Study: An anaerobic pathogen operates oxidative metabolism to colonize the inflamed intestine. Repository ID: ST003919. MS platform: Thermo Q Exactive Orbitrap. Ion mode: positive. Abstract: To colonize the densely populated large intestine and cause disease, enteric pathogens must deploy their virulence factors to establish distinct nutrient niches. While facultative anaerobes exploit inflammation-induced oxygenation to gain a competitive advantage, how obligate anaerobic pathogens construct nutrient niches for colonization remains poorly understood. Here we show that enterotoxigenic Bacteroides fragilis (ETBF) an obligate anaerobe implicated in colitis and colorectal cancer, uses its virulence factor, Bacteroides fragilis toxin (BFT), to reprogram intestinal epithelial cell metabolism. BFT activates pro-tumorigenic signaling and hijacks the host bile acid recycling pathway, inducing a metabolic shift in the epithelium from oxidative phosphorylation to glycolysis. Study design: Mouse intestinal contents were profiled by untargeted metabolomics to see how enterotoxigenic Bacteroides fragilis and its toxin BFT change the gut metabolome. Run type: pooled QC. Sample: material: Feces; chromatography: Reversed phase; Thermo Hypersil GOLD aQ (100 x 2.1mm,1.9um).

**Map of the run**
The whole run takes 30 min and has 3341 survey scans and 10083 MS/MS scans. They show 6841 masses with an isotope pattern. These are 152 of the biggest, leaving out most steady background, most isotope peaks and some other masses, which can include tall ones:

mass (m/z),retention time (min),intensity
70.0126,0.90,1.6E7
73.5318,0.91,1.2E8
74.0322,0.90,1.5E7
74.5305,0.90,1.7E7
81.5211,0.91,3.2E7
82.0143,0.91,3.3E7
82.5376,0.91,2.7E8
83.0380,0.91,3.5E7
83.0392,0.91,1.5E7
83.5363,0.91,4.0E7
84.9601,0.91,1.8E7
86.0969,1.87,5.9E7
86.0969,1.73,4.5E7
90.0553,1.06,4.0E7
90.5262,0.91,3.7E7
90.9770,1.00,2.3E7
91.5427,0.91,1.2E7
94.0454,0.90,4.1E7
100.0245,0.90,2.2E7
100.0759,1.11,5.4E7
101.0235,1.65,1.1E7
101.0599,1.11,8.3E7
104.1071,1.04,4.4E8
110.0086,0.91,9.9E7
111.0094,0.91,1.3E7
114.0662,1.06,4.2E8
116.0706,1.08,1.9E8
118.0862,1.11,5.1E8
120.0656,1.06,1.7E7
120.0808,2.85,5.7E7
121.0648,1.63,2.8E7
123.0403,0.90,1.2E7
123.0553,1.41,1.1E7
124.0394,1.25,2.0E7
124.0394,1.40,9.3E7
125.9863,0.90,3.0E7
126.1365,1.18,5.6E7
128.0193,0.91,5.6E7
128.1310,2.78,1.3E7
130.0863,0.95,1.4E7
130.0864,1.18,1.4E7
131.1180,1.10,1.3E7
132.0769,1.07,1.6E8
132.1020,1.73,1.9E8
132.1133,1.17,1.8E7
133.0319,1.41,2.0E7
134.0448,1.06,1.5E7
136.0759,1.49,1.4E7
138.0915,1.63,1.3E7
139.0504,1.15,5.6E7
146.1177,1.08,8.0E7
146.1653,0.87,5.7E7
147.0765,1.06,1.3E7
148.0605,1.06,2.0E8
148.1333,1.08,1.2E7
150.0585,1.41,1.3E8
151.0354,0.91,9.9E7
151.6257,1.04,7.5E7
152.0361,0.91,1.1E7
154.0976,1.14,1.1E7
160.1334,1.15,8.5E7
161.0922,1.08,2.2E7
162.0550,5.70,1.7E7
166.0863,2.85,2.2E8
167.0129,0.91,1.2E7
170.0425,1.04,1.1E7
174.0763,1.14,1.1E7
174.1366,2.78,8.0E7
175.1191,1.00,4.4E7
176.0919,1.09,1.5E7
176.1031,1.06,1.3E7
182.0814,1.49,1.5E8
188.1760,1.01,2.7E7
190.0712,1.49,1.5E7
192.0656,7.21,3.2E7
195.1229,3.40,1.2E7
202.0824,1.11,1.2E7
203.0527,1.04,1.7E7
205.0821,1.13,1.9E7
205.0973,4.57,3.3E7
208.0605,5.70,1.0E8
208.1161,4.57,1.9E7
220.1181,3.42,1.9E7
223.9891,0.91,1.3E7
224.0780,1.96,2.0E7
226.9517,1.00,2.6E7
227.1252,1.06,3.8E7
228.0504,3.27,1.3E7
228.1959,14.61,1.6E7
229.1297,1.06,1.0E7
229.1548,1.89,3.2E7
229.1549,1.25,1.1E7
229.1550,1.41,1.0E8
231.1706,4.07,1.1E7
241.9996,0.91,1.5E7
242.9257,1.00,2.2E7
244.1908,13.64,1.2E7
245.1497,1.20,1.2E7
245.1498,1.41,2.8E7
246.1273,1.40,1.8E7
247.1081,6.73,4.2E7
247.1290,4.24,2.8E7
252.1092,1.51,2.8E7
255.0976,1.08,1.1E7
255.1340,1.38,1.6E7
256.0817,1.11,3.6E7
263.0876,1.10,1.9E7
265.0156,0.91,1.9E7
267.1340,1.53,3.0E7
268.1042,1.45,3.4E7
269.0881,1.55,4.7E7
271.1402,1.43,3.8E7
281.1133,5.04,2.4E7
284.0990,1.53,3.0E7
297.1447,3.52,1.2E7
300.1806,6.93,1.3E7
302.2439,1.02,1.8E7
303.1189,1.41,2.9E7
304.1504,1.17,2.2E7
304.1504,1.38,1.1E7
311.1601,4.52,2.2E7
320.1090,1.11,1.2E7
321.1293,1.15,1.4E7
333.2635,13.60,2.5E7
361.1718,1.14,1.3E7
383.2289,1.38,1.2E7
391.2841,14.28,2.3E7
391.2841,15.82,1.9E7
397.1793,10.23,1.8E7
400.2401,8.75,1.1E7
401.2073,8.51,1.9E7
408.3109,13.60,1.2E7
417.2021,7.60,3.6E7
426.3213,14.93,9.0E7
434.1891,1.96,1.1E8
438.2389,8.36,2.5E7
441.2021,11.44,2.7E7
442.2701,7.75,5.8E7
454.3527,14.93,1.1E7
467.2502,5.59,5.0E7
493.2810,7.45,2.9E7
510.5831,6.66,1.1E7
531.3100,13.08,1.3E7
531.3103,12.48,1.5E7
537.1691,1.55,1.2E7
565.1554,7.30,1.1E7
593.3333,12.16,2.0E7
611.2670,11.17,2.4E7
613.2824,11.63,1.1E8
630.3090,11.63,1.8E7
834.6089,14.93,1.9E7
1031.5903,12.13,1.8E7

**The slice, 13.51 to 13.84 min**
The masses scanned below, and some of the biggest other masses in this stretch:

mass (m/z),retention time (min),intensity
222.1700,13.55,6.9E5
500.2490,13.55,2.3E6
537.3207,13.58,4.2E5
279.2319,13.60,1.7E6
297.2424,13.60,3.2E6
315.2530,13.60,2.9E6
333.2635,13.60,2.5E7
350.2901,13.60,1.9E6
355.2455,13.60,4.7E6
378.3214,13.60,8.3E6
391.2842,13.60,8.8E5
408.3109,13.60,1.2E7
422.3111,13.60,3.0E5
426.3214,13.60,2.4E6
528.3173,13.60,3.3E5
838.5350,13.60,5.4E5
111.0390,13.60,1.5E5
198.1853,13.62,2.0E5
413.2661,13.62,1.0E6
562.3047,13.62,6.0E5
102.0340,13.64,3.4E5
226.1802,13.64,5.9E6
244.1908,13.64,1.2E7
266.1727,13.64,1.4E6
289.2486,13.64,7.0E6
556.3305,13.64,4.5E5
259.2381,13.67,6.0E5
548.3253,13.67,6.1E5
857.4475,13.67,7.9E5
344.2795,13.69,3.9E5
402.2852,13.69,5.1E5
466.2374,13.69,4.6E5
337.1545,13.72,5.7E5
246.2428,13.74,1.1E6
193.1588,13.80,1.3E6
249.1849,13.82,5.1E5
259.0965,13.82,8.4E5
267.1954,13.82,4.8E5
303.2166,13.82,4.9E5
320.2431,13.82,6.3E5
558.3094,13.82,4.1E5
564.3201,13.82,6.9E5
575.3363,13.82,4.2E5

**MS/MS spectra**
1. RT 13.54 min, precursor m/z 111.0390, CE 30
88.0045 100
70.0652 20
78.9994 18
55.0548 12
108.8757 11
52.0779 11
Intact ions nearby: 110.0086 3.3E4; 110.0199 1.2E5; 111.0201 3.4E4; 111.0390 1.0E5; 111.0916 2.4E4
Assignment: No formula scored well. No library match. The spectrum may be mixed.

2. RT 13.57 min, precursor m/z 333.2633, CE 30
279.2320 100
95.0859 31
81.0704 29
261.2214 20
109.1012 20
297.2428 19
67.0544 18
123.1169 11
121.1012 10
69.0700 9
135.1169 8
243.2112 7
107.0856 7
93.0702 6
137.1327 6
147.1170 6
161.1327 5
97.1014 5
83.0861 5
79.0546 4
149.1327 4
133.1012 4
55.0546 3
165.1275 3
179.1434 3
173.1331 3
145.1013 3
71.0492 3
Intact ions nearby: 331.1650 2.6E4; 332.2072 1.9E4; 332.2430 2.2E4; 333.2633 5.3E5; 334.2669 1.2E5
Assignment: Level 3: related to the [M+H]+ ion of 13,14-dihydro Prostaglandin F1-alpha, CCCCCC(O)CCC1C(O)CC(O)C1CCCCCCC(=O)O, with -C2H2 (-26.0157 Da). 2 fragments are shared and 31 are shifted. Likely C18H36O5, observed as [M+H]+. Reads as C2H2 fewer. The link is tentative.
Peaks:
55.0546 C4H7+
67.0544 C5H7+
69.0700 C5H9+
79.0546 C6H7+
81.0704 C6H9+
83.0861 C6H11+
93.0702 C7H9+
95.0859 C7H11+
97.1014 C7H13+
107.0856 C8H11+
109.1012 C8H13+
121.1012 C9H13+
123.1169 C9H15+
133.1012 C10H13+
135.1169 C10H15+
137.1327 C10H17+
145.1013 C11H13+
147.1170 C11H15+
149.1327 C11H17+
161.1327 C12H17+
173.1331 C13H17+
243.2112 C18H27+
261.2214 C18H29O+
279.2320 C18H31O2+ loss of 3 H2O
297.2428 C18H33O3+ loss of 2 H2O

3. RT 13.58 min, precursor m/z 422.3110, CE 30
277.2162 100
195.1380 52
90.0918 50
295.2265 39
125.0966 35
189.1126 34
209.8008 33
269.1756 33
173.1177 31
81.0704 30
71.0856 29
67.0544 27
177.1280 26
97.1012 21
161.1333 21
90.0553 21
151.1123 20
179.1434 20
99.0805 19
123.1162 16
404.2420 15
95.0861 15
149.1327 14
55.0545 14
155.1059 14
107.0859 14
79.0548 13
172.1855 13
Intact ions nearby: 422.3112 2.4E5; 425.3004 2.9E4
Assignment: Composition C21H44NO7+; not identified further. Confidence 0.94. Likely class: Fatty Acyls. A better scan would help confirm this.
Peaks:
55.0545 C4H7+
67.0544 C5H7+
71.0856 C5H11+
79.0548 C6H7+
81.0704 C6H9+
95.0861 C7H11+
97.1012 C7H13+
99.0805 C6H11O+
107.0859 C8H11+
123.1162 C9H15+
125.0966 C8H13O+
149.1327 C11H17+
151.1123 C10H15O+
155.1059 C9H15O2+
161.1333 C12H17+
173.1177 C9H17O3+
177.1280 C12H17O+
179.1434 C12H19O+
189.1126 C9H17O4+
195.1380 C12H19O2+
277.2162 C18H29O2+
295.2265 C18H31O3+

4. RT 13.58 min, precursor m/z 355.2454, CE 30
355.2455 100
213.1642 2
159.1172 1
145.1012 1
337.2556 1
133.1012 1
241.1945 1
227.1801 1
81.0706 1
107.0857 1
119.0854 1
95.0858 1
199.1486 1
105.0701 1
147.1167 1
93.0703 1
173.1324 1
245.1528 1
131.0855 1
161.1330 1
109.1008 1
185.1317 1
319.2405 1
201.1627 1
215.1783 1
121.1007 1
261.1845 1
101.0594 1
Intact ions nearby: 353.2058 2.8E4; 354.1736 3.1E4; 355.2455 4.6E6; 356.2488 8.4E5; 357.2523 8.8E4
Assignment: Appears at about the same time as scan 2, and together they fit one molecule, C18H36O5, as [M+H]+ there and [M+Na]+ here. So this ion is probably C18H36NaO5+.
Peaks:
81.0706 C6H9+
93.0703 C7H9+
95.0858 C7H11+
101.0594 C5H9O2+
105.0701 C8H9+
107.0857 C8H11+
109.1008 C8H13+
119.0854 C9H11+
121.1007 C9H13+
131.0855 C10H11+
133.1012 C10H13+
145.1012 C11H13+
147.1167 C11H15+
159.1172 C12H15+
161.1330 C12H17+
173.1324 C13H17+
185.1317 C14H17+
199.1486 C15H19+
213.1642 C16H21+
227.1801 C17H23+
355.2455 C18H36NaO5+ (precursor)

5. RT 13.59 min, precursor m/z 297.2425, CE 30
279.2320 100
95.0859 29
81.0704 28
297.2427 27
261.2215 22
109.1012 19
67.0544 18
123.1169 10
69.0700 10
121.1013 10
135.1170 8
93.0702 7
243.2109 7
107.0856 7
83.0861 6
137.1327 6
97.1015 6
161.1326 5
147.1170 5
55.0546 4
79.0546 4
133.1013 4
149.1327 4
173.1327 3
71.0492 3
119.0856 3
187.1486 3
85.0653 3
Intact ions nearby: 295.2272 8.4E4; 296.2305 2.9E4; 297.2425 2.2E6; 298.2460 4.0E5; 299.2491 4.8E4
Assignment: Appears at about the same time as scan 2, and the two masses fit one molecule, C18H36O5, as [M+H]+ there and [M+H-2H2O]+ here. So this ion is probably C18H33O3+.
Peaks:
55.0546 C4H7+
67.0544 C5H7+
69.0700 C5H9+
81.0704 C6H9+
83.0861 C6H11+
93.0702 C7H9+
95.0859 C7H11+
97.1015 C7H13+
107.0856 C8H11+
109.1012 C8H13+
121.1013 C9H13+
123.1169 C9H15+
135.1170 C10H15+
137.1327 C10H17+
147.1170 C11H15+
161.1326 C12H17+
243.2109 C18H27+ loss of 3 H2O
261.2215 C18H29O+ loss of 2 H2O
279.2320 C18H31O2+ loss of H2O
297.2427 C18H33O3+ (precursor)

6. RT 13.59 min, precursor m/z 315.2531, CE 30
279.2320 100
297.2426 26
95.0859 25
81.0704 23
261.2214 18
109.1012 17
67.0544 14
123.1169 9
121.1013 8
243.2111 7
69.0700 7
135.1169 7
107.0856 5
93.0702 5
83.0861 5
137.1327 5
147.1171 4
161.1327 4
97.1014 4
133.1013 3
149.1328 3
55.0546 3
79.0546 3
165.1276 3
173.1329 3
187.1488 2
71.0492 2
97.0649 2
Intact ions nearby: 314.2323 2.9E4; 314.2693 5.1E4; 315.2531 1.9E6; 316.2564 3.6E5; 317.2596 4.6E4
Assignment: Appears at about the same time as scan 2, and the two masses fit one molecule, C18H36O5, as [M+H]+ there and [M+H-H2O]+ here. So this ion is probably C18H35O4+.
Peaks:
67.0544 C5H7+
69.0700 C5H9+
81.0704 C6H9+
83.0861 C6H11+
93.0702 C7H9+
95.0859 C7H11+
97.1014 C7H13+
107.0856 C8H11+
109.1012 C8H13+
121.1013 C9H13+
123.1169 C9H15+
135.1169 C10H15+
137.1327 C10H17+
147.1171 C11H15+
161.1327 C12H17+
243.2111 C18H27+
261.2214 C18H29O+ loss of 3 H2O
279.2320 C18H31O2+ loss of 2 H2O
297.2426 C18H33O3+ loss of H2O

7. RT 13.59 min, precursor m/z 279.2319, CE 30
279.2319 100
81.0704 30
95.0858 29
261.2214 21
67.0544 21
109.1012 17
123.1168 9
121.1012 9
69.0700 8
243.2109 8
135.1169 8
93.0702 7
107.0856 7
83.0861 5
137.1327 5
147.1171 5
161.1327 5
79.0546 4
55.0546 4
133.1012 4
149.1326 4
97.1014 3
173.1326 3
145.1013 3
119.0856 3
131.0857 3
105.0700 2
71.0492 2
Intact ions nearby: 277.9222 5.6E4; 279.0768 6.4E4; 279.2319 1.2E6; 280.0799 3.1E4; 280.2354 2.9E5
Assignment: Elutes with scan 2, whose fragments include this mass, so it may be a piece formed before the scan. Going by this scan only: Composition C18H31O2+; not identified further. Confidence 1.00. Likely class: Fatty Acyls.
Peaks:
55.0546 C4H7+
67.0544 C5H7+
69.0700 C5H9+
71.0492 C4H7O+
79.0546 C6H7+
81.0704 C6H9+
83.0861 C6H11+
93.0702 C7H9+
95.0858 C7H11+
97.1014 C7H13+
105.0700 C8H9+
107.0856 C8H11+
109.1012 C8H13+
119.0856 C9H11+
121.1012 C9H13+
123.1168 C9H15+
131.0857 C10H11+
133.1012 C10H13+
135.1169 C10H15+
137.1327 C10H17+
145.1013 C11H13+
147.1171 C11H15+
149.1326 C11H17+
161.1327 C12H17+
243.2109 C18H27+ loss of 2 H2O
261.2214 C18H29O+ loss of H2O
279.2319 C18H31O2+ (precursor)

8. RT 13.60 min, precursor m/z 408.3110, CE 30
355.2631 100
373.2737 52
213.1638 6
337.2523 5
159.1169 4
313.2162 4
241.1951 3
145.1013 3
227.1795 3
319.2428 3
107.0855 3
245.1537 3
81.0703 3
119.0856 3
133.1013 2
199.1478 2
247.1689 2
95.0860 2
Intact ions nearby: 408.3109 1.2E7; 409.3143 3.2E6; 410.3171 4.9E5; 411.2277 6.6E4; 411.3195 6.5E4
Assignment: Composition C24H42NO4+; not identified further. Confidence 1.00. Likely class: Steroids and steroid derivatives.
Peaks:
159.1169 C12H15+
213.1638 C16H21+
337.2523 C24H33O+
355.2631 C24H35O2+ loss of 2 H2O + NH3
373.2737 C24H37O3+ loss of H2O + NH3

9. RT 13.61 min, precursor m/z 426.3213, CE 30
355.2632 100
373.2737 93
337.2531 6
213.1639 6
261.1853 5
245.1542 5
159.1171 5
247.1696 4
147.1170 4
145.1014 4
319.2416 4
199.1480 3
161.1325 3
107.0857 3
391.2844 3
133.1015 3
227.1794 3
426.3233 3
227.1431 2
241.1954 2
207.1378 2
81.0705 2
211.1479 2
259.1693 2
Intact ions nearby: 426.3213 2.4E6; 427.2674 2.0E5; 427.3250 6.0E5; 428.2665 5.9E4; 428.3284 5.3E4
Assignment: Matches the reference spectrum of cholic acid. Formula C24H40O5, ion [M+NH4]+, structure CC(CCC(=O)O)C1CCC2C3C(O)CC4CC(O)CCC4(C)C3CC(O)C12C. Compound class: Lipids and lipid-like molecules > Steroids and steroid derivatives.
Peaks:
81.0705 C6H9+
107.0857 C8H11+
145.1014 C11H13+
147.1170 C11H15+
159.1171 C12H15+
161.1325 C12H17+
199.1480 C15H19+
211.1479 C16H19+
213.1639 C16H21+
227.1431 C16H19O+
227.1794 C17H23+
337.2531 C24H33O+
355.2632 C24H35O2+
373.2737 C24H37O3+ loss of 2 H2O + NH3
391.2844 C24H39O4+ loss of H2O + NH3
426.3233 C24H44NO5+ (precursor)

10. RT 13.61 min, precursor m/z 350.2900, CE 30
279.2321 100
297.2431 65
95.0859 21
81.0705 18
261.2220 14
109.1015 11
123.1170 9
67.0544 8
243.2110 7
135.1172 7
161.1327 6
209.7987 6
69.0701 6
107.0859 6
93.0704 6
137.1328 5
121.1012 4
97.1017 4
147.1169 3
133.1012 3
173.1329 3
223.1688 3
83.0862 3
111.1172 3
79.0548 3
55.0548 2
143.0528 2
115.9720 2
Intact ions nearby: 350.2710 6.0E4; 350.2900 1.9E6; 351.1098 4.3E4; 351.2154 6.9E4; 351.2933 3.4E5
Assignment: Elutes with scan 2, and together they fit one molecule, C18H36O5, as [M+H]+ there and [M+NH4]+ here. The ion is then C18H40NO5+.
Peaks:
67.0544 C5H7+
69.0701 C5H9+
81.0705 C6H9+
93.0704 C7H9+
95.0859 C7H11+
107.0859 C8H11+
109.1015 C8H13+
121.1012 C9H13+
123.1170 C9H15+
135.1172 C10H15+
137.1328 C10H17+
161.1327 C12H17+
261.2220 C18H29O+
279.2321 C18H31O2+
297.2431 C18H33O3+ loss of 2 H2O + NH3
Possible structures for C18H36O5 [M+NH4]+ (probability):
19% Isophloionolic acid, O=C(O)CCCCCCCC(O)C(O)CCCCCCCCO
81% other

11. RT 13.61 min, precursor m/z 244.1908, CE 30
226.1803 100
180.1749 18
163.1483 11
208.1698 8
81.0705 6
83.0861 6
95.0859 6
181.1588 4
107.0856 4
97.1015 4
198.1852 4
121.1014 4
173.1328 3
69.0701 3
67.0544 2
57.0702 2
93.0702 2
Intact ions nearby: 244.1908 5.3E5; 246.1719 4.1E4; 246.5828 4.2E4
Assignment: Composition C13H26NO3+; not identified further. Confidence 1.00. Likely class: Fatty Acyls.
Peaks:
81.0705 C6H9+
83.0861 C6H11+
95.0859 C7H11+
97.1015 C7H13+
107.0856 C8H11+
163.1483 C12H19+
180.1749 C12H22N+ loss of CH2O2 + H2O
181.1588 C12H21O+ loss of CH5NO2
198.1852 C12H24NO+ loss of CH2O2
208.1698 C13H22NO+ loss of 2 H2O
226.1803 C13H24NO2+ loss of H2O

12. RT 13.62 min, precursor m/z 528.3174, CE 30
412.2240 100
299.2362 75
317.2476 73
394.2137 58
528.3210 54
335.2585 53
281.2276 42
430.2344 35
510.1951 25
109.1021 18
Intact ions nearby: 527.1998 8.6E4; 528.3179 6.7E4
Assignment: Tentative composition C27H46NO9+. The call may need more than this one scan. Confidence 0.72.
Peaks:
109.1021 C8H13+
281.2276 C21H29+
317.2476 C21H33O2+
335.2585 C21H35O3+
394.2137 C25H30O4+•
412.2240 C25H32O5+•
430.2344 C25H34O6+•
528.3210 C27H46NO9+ (precursor)
Possible structures for C27H42O9 [M+NH4]+ (probability):
14% 17alpha-hydroxypregnanolone glucuronide, CC(=O)C1(O)CCC2C3CCC4CC(OC5OC(C(=O)O)C(O)C(O)C5O)CCC4(C)C3CCC21C
86% other

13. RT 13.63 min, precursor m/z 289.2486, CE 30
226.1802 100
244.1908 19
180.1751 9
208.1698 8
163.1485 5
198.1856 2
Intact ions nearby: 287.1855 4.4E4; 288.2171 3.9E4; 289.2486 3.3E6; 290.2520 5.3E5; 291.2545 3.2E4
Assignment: Tentative composition C15H33N2O3+. Confidence 0.61.
Peaks:
163.1485 C12H19+
180.1751 C12H22N+
208.1698 C13H22NO+
226.1802 C13H24NO2+
244.1908 C13H26NO3+ loss of C2H7N

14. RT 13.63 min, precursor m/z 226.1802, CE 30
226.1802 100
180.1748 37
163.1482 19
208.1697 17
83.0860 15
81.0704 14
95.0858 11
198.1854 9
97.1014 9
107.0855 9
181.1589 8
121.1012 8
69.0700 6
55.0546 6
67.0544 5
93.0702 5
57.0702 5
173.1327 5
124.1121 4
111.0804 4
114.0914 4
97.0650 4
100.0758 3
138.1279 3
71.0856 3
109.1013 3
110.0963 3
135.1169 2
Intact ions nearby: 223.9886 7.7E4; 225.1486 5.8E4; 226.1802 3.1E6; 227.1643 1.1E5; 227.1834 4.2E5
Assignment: Elutes with scan 11, and the two masses fit one molecule, C13H25NO3, as [M+H]+ there and [M+H-H2O]+ here. The ion is then C13H24NO2+.
Peaks:
55.0546 C4H7+
57.0702 C4H9+
67.0544 C5H7+
69.0700 C5H9+
71.0856 C5H11+
81.0704 C6H9+
83.0860 C6H11+
93.0702 C7H9+
95.0858 C7H11+
97.0650 C6H9O+
97.1014 C7H13+
100.0758 C5H10NO+
107.0855 C8H11+
109.1013 C8H13+
110.0963 C7H12N+
111.0804 C7H11O+
114.0914 C6H12NO+
121.1012 C9H13+
124.1121 C8H14N+
135.1169 C10H15+ loss of C3H9NO2
138.1279 C9H16N+ loss of C4H8O2
163.1482 C12H19+ loss of CH5NO2
180.1748 C12H22N+ loss of CH2O2
181.1589 C12H21O+ loss of CH3NO
226.1802 C13H24NO2+ (precursor)

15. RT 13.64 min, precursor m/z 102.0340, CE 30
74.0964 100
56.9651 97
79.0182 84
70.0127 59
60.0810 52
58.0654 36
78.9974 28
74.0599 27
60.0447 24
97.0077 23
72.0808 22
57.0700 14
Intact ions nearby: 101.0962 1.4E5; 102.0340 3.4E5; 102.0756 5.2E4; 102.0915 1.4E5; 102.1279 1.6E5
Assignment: No formula scored well. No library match. The spectrum may be mixed.

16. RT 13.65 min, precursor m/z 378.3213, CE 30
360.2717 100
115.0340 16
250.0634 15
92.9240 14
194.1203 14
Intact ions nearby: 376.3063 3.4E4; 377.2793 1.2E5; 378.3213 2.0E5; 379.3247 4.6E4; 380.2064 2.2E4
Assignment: Tentative composition C20H44NO5+. A better scan would help confirm this. Some main peaks are unassigned, so the spectrum may be mixed.

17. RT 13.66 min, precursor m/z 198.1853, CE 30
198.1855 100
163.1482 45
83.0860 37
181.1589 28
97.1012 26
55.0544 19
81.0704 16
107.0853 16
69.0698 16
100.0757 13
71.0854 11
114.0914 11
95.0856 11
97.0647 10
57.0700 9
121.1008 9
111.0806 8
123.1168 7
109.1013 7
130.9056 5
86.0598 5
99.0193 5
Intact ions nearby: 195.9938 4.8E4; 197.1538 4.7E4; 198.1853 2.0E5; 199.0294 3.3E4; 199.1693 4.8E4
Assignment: Composition C12H24NO+; not identified further. Confidence 1.00. Likely class: Fatty Acyls.
Peaks:
55.0544 C4H7+
57.0700 C4H9+
69.0698 C5H9+
71.0854 C5H11+
81.0704 C6H9+
83.0860 C6H11+
86.0598 C4H8NO+
95.0856 C7H11+
97.0647 C6H9O+
97.1012 C7H13+
100.0757 C5H10NO+ loss of C7H14
107.0853 C8H11+
109.1013 C8H13+ loss of C4H11NO
111.0806 C7H11O+ loss of C5H13N
114.0914 C6H12NO+ loss of C6H12
121.1008 C9H13+
123.1168 C9H15+ loss of C3H9NO
163.1482 C12H19+ loss of H2O + NH3
181.1589 C12H21O+ loss of NH3
198.1855 C12H24NO+ (precursor)

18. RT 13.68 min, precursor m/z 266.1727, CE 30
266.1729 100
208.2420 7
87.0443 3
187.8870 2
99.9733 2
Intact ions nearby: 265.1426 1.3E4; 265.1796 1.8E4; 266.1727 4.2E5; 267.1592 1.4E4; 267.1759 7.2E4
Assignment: Comes out with scan 11, and together they fit one molecule, C13H25NO3, as [M+H]+ there and [M+Na]+ here. So this ion is probably C13H25NNaO3+.

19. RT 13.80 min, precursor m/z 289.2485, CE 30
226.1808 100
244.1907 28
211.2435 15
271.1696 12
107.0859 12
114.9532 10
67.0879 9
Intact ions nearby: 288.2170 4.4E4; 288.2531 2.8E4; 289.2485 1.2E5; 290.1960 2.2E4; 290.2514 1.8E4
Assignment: Neutral losses: C2H7N to 244.1907. Candidate ion formulas, none certain: C15H33N2O3+, score 0.74. Top candidate: [M+H]+ of C15H32N2O3. Assuming C15H33N2O3+: fragments: 244.1907 C13H26NO3+, 226.1808 C13H24NO2+, 107.0859 C8H11+. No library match.

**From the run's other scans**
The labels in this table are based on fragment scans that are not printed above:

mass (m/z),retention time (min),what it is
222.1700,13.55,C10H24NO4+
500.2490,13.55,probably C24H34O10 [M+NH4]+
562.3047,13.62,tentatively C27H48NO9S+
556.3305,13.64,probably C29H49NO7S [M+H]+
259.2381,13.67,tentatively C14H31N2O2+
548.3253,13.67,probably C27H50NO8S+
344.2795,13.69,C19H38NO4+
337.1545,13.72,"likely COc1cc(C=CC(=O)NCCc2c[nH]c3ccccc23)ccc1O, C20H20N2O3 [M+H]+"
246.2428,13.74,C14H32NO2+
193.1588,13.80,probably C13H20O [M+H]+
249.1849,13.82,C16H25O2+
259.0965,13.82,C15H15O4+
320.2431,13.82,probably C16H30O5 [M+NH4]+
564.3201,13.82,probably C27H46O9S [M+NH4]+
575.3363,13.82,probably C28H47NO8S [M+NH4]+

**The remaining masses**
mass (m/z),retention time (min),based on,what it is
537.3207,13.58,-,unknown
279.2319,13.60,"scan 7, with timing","C18H31O2+, probably an in-source fragment of the molecule that gives 333.2635 (C18H36O5)"
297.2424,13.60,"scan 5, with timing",probably [M+H-2H2O]+ of the molecule that gives 333.2635 (C18H36O5)
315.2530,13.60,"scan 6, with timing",probably [M+H-H2O]+ of the molecule that gives 333.2635 (C18H36O5)
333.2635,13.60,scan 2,probably C18H36O5 [M+H]+
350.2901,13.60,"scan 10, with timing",probably [M+NH4]+ of the molecule that gives 333.2635 (C18H36O5)
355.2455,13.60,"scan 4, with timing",probably [M+Na]+ of the molecule that gives 333.2635 (C18H36O5)
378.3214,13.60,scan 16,tentatively C20H44NO5+ (the spectrum may be mixed)
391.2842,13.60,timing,probably [M+H-H2O]+ of the molecule that gives 426.3214 (putatively cholic acid)
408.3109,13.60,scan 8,C24H42NO4+
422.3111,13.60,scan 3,probably C21H44NO7+
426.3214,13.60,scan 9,"putatively cholic acid, C24H40O5 [M+NH4]+"
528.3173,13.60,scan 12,tentatively C27H46NO9+
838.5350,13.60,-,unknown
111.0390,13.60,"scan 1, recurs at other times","unknown (perhaps background, or a peak's tail)"
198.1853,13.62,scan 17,C12H24NO+
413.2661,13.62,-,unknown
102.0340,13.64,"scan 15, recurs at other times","unknown (perhaps background, or a peak's tail)"
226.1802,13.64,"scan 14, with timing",probably [M+H-H2O]+ of the molecule that gives 244.1908 (C13H25NO3)
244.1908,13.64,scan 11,"C13H26NO3+, which with 266.1727 and 226.1802 fits [M+H]+ of C13H25NO3"
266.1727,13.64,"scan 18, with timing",probably [M+Na]+ of the molecule that gives 244.1908 (C13H25NO3)
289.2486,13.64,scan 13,tentatively C15H33N2O3+
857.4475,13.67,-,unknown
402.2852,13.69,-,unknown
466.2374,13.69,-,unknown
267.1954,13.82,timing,probably [M+H-2H2O]+ of the molecule that gives 320.2431 (C16H30O5)
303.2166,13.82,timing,probably [M+H]+ of the molecule that gives 320.2431 (C16H30O5)
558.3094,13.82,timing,probably [M+H]+ of the molecule that gives 575.3363 (C28H47NO8S)

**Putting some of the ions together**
- At 13.60 min, 2 masses probably come from one molecule, putatively cholic acid (C24H40O5): 426.3214 [M+NH4]+ and 391.2842 [M+H-H2O]+.
- At 13.60 min, 6 masses probably come from one molecule, C18H36O5: 333.2635 [M+H]+, 355.2455 [M+Na]+, 350.2901 [M+NH4]+, 315.2530 [M+H-H2O]+, 297.2424 [M+H-2H2O]+ and 279.2319 fragment.
- At 13.64 min, 3 masses probably come from one molecule, C13H25NO3: 244.1908 [M+H]+, 266.1727 [M+Na]+ and 226.1802 [M+H-H2O]+.
- At 13.82 min, 3 masses probably come from one molecule, C16H30O5: 320.2431 [M+NH4]+, 303.2166 [M+H]+ and 267.1954 [M+H-2H2O]+.
- At 13.82 min, 2 masses probably come from one molecule, C28H47NO8S: 575.3363 [M+NH4]+ and 558.3094 [M+H]+.